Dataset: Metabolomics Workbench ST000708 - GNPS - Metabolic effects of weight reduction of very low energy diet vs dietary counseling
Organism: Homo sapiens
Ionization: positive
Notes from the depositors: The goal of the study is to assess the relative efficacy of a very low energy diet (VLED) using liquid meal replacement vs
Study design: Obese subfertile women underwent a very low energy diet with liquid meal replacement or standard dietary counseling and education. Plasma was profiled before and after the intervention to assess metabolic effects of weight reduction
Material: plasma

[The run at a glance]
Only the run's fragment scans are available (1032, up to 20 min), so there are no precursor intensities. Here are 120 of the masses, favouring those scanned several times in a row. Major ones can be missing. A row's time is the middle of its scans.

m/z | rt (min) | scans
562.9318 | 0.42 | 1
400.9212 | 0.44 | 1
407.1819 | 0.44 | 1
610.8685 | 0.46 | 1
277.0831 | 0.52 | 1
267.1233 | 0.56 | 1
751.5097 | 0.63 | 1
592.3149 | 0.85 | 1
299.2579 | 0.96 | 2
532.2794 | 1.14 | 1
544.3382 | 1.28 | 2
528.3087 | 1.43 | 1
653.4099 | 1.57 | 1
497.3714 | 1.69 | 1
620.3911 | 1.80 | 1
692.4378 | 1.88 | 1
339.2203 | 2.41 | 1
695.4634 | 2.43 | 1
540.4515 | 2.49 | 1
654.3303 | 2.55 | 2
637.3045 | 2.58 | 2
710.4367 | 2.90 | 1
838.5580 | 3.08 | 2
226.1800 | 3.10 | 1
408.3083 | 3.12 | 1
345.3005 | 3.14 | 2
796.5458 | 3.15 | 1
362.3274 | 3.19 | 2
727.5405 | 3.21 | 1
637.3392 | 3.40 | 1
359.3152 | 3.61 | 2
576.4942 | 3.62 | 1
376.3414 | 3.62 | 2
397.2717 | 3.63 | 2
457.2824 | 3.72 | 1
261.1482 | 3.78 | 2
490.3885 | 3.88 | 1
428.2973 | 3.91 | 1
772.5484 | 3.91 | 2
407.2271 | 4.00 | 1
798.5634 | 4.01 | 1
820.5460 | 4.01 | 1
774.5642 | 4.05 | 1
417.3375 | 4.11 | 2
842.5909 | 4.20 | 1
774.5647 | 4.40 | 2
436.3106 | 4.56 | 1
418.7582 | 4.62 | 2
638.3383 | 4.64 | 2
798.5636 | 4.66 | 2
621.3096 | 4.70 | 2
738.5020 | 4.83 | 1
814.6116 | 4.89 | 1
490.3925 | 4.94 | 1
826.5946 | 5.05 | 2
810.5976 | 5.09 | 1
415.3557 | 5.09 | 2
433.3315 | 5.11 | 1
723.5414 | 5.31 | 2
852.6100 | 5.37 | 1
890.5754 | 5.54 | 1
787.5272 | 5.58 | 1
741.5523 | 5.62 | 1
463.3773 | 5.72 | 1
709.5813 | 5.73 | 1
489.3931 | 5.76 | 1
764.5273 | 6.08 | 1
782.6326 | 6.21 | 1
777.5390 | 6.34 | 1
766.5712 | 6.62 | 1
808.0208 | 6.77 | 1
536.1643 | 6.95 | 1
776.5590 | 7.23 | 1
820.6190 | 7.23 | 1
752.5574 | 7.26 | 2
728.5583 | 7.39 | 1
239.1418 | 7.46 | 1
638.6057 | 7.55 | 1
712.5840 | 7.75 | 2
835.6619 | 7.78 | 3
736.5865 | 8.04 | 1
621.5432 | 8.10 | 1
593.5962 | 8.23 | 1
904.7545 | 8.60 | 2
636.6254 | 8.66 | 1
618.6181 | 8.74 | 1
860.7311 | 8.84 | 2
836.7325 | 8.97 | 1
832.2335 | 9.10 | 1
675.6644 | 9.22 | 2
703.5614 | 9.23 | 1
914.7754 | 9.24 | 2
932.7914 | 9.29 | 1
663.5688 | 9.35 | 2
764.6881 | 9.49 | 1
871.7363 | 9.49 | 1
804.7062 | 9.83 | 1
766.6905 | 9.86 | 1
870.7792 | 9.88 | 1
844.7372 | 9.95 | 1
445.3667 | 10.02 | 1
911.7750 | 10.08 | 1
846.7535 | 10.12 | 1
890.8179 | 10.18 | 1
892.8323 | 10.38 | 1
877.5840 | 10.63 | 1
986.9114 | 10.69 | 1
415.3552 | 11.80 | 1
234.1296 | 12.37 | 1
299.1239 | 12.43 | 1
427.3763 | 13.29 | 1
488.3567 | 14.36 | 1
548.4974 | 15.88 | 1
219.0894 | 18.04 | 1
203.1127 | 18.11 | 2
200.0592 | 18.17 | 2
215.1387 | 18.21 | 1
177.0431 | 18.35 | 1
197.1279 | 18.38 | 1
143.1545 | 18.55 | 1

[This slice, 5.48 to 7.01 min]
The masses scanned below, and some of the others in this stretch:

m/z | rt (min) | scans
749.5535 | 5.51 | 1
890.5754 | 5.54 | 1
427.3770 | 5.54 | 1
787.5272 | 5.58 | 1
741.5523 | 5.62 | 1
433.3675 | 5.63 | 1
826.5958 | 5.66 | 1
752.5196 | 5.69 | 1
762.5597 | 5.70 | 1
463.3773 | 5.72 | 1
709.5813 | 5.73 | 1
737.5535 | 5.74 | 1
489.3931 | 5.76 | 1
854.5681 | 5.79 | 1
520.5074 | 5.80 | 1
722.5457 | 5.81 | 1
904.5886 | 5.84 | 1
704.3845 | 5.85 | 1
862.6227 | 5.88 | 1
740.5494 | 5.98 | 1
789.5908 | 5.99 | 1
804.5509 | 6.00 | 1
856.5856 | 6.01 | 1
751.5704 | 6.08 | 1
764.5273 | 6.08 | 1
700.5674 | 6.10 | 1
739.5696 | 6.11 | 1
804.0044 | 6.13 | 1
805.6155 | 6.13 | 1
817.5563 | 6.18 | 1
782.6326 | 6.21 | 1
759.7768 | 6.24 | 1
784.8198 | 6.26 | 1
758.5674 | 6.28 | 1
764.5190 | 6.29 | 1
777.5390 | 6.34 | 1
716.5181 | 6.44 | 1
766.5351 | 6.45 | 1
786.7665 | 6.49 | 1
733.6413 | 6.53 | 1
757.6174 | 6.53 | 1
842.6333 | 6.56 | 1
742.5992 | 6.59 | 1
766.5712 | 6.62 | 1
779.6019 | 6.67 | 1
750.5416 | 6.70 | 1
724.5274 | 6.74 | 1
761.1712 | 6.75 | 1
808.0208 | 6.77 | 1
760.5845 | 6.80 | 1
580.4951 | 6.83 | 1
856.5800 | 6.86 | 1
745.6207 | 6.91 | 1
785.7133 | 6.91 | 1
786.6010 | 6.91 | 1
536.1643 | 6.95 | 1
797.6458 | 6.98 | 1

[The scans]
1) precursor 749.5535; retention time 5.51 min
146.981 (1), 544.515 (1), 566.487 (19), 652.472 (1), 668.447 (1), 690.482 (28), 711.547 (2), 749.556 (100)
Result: C41H79N2NaO6P+; most likely C41H79N2O6P as [M+Na]+. No structure assigned. Estimated probability 0.98. Likely class: Sphingolipids.
Fragment ions: 749.556 C41H79N2NaO6P+ precursor; 711.547 C40H76N2O6P+ (loss of CH3Na); 690.482 C38H70NNaO6P+ (loss of C3H9N)

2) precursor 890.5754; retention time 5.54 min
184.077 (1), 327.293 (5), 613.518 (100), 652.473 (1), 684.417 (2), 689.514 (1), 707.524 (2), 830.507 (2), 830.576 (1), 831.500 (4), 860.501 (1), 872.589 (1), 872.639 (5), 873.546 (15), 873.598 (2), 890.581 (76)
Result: Lipid: PI 37:4 (C46H81O13P, [M+NH4]+).
Fragment ions: 890.581 C46H85NO13P+ precursor; 873.546 C46H82O13P+ (loss of NH3); 831.500 C43H76O13P+ (loss of C3H9N); 613.518 C40H69O4+

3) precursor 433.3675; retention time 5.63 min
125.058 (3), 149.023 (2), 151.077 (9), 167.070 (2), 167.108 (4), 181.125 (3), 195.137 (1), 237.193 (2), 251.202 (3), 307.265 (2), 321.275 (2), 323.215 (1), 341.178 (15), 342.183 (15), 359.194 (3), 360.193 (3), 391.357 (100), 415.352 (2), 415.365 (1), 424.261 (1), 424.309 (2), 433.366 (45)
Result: Mass differences fit C2H2O to 391.357. Candidate ion formulas, none certain: C28H49O3+, score 0.45.

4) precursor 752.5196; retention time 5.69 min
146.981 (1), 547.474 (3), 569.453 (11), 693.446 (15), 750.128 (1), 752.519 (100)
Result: C40H76NNaO8P+; most likely C40H76NO8P as [M+Na]+. No structure assigned. Estimated probability 0.98. Likely class: Glycerophospholipids.
Fragment ions: 752.519 C40H76NNaO8P+ precursor; 693.446 C37H67NaO8P+ (loss of C3H9N); 547.474 C35H63O4+; 146.981 C2H5NaO4P+

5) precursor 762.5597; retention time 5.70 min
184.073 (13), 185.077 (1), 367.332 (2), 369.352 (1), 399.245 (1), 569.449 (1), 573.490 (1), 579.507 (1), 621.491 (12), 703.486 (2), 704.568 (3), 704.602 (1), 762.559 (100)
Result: A weak lead: PS O-35:1, C41H80NO9P, [M+H]+.

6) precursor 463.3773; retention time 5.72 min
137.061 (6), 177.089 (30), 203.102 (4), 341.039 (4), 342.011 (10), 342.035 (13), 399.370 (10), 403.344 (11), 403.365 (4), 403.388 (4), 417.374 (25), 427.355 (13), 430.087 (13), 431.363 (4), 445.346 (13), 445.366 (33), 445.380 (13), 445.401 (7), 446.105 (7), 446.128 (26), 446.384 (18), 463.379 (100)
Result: C29H51O4+; most likely C29H50O4 as [M+H]+. No structure assigned.

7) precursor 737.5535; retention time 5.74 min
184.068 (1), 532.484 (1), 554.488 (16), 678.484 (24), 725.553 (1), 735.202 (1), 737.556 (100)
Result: Best ion formula, uncertain: C40H79N2NaO6P+. Estimated probability 0.68.
Fragment ions: 737.556 C40H79N2NaO6P+ precursor; 678.484 C37H70NNaO6P+ (loss of C3H9N)

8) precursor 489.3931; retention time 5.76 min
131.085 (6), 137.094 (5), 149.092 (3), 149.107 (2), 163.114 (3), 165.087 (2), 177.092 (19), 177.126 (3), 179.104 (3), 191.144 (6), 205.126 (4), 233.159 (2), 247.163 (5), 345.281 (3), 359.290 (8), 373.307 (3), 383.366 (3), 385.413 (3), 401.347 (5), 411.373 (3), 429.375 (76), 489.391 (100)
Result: Mass differences fit C2H4O2 to 429.375. By mass alone: 131.085 C10H11+.

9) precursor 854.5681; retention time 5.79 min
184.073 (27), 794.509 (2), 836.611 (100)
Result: C50H81NO8P+; most likely C50H80NO8P as [M+H]+. No structure assigned.

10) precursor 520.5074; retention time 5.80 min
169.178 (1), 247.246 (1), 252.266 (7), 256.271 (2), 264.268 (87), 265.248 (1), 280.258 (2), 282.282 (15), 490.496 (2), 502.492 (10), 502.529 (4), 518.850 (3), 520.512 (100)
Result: Level 4: C34H66NO2+.
Fragment ions: 520.512 C34H66NO2+ precursor; 264.268 C18H34N+

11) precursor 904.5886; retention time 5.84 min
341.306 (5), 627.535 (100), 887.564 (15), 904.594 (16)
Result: C47H87NO13P+; most likely C47H83O13P as [M+NH4]+. No structure assigned. Estimated probability 0.99. Likely class: Glycerophospholipids.
Fragment ions: 904.594 C47H87NO13P+ precursor; 887.564 C47H84O13P+ (loss of NH3); 627.535 C41H71O4+; 341.306 C21H41O3+

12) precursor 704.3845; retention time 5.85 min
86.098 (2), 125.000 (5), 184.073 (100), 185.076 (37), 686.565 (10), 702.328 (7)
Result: C44H51FN3O4+ fits the precursor's mass; [M+H]+ of C44H50FN3O4. Structure not assigned.

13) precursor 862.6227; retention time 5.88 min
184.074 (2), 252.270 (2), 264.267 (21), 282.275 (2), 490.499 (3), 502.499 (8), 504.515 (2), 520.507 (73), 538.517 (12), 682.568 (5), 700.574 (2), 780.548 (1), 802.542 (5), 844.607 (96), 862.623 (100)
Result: A weak lead: Hex2Cer 34:1;O2, C46H87NO13, [M+H]+. Estimated probability 0.67.
Fragment ions: 862.623 C46H88NO13+ precursor; 538.517 C34H68NO3+; 520.507 C34H66NO2+; 502.499 C34H64NO+; 264.267 C18H34N+

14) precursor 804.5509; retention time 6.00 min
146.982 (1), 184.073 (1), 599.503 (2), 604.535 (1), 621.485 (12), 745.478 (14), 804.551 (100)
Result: C44H80NNaO8P+; most likely C44H80NO8P as [M+Na]+. No structure assigned. Estimated probability 0.92. Likely class: Glycerophospholipids.
Fragment ions: 804.551 C44H80NNaO8P+ precursor; 745.478 C41H71NaO8P+ (loss of C3H9N); 146.982 C2H5NaO4P+

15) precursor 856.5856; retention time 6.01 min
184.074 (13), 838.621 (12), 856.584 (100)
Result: Best ion formula, uncertain: C50H83NO8P+. Estimated probability 0.68.
Fragment ions: 856.584 C50H83NO8P+ precursor; 184.074 C5H15NO4P+

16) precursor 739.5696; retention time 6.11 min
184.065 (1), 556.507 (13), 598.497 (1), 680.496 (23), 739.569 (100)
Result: Probably SM 35:1;O2, C40H81N2O6P, as [M+Na]+. Estimated probability 0.79.
Fragment ions: 739.569 C40H81N2NaO6P+ precursor; 680.496 C37H72NNaO6P+ (loss of C3H9N)

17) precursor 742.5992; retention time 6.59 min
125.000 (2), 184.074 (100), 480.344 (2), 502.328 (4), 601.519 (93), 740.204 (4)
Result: Candidate ion formulas, none certain: C46H80NO6+, score 0.14.

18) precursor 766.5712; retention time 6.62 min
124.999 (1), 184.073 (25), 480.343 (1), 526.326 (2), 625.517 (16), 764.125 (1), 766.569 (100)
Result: ether phosphatidylcholine; PC O-36:5; C44H80NO7P; [M+H]+. Sum composition; the individual chains are not resolved.
Fragment ions: 766.569 C44H81NO7P+ precursor; 526.326 C28H49NO6P+; 184.073 C5H15NO4P+

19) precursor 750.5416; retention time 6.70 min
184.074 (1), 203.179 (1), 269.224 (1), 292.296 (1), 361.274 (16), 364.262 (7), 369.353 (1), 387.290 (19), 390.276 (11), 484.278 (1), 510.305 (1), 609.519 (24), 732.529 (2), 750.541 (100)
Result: Composition C43H77NO7P+; not identified further. Estimated probability 0.99. Likely class: Glycerophospholipids.
Fragment ions: 750.541 C43H77NO7P+ precursor; 732.529 C43H75NO6P+ (loss of H2O); 387.290 C25H39O3+; 361.274 C23H37O3+

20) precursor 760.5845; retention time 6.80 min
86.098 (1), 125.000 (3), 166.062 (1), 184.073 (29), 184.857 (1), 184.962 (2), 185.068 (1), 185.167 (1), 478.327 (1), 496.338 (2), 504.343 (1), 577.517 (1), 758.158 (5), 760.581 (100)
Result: PC 34:1, C42H82NO8P, [M+H]+; phosphatidylcholine by its class-specific fragments.
Fragment ions: 760.581 C42H83NO8P+ precursor; 496.338 C24H51NO7P+; 184.073 C5H15NO4P+; 125.000 C2H6O4P+

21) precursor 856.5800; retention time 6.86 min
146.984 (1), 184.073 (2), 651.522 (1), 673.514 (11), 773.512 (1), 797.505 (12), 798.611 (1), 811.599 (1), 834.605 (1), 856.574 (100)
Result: Mass differences fit C3H9N to 797.505. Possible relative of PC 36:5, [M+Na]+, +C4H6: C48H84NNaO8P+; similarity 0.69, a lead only.

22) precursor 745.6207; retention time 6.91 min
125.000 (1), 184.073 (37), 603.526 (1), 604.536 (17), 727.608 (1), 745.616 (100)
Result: SM 37:1;O2, C42H85N2O6P, [M+H]+; sphingomyelin by its class-specific fragments.
Fragment ions: 745.616 C42H86N2O6P+ precursor; 184.073 C5H15NO4P+

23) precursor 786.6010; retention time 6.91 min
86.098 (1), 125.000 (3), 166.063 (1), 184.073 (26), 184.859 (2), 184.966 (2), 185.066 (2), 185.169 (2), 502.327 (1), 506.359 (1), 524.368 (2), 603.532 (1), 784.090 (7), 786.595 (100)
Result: [M+H]+ of PC 36:2, C44H84NO8P (rule-based lipid annotation).
Fragment ions: 786.595 C44H85NO8P+ precursor; 603.532 C39H71O4+; 524.368 C26H55NO7P+; 502.327 C26H49NO6P+; 184.073 C5H15NO4P+; 125.000 C2H6O4P+

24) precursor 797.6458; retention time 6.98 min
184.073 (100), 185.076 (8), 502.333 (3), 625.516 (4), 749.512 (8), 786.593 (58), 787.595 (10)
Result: [M+H]+ of SM 41:3;O2, C46H89N2O6P. Estimated probability 0.97.
Fragment ions: 184.073 C5H15NO4P+

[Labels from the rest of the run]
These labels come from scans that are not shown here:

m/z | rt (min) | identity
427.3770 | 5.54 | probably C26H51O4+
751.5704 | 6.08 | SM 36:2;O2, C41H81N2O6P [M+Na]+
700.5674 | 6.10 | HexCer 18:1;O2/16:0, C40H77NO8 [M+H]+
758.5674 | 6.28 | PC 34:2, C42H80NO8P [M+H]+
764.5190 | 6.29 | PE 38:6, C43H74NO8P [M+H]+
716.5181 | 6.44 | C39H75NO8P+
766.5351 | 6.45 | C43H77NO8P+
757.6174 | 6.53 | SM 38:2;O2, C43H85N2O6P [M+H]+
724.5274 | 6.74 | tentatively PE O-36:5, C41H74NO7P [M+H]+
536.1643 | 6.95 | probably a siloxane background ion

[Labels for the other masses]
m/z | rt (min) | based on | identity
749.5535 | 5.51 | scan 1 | probably C41H79N2O6P [M+Na]+
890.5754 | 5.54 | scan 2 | PI 37:4, C46H81O13P [M+NH4]+
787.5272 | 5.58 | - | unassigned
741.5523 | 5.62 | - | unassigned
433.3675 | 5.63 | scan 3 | unassigned
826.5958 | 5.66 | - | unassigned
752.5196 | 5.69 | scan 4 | probably C40H76NO8P [M+Na]+
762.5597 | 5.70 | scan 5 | tentatively PS O-35:1, C41H80NO9P [M+H]+
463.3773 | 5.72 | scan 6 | probably C29H50O4 [M+H]+
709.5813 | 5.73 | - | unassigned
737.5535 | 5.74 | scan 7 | tentatively C40H79N2NaO6P+
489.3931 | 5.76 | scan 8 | unassigned
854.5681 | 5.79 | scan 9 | probably C50H80NO8P [M+H]+
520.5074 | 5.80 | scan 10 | C34H66NO2+
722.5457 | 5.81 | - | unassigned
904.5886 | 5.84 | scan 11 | probably C47H83O13P [M+NH4]+
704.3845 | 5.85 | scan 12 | probably C44H50FN3O4 [M+H]+
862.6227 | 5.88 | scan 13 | tentatively Hex2Cer 34:1;O2, C46H87NO13 [M+H]+
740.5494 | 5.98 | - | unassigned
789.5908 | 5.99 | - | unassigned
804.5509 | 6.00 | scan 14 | probably C44H80NO8P [M+Na]+
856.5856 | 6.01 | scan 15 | tentatively C50H83NO8P+
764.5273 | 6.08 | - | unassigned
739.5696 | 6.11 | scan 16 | likely SM 35:1;O2, C40H81N2O6P [M+Na]+
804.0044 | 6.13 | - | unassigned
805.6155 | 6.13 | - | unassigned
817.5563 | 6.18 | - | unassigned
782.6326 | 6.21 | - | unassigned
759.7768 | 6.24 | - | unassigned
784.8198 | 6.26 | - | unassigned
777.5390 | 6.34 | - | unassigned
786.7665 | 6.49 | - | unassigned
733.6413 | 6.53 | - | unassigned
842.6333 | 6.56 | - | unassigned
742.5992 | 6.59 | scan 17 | unassigned
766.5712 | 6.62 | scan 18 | PC O-36:5, C44H80NO7P [M+H]+
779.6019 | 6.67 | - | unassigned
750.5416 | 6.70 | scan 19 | C43H77NO7P+
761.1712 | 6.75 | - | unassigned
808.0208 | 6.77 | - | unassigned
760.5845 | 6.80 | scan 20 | PC 34:1, C42H82NO8P [M+H]+
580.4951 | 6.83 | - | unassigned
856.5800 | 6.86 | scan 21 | unassigned
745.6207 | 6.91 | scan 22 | SM 37:1;O2, C42H85N2O6P [M+H]+
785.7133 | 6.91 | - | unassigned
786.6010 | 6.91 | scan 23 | PC 36:2, C44H84NO8P [M+H]+
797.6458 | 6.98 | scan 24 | SM 41:3;O2, C46H89N2O6P [M+H]+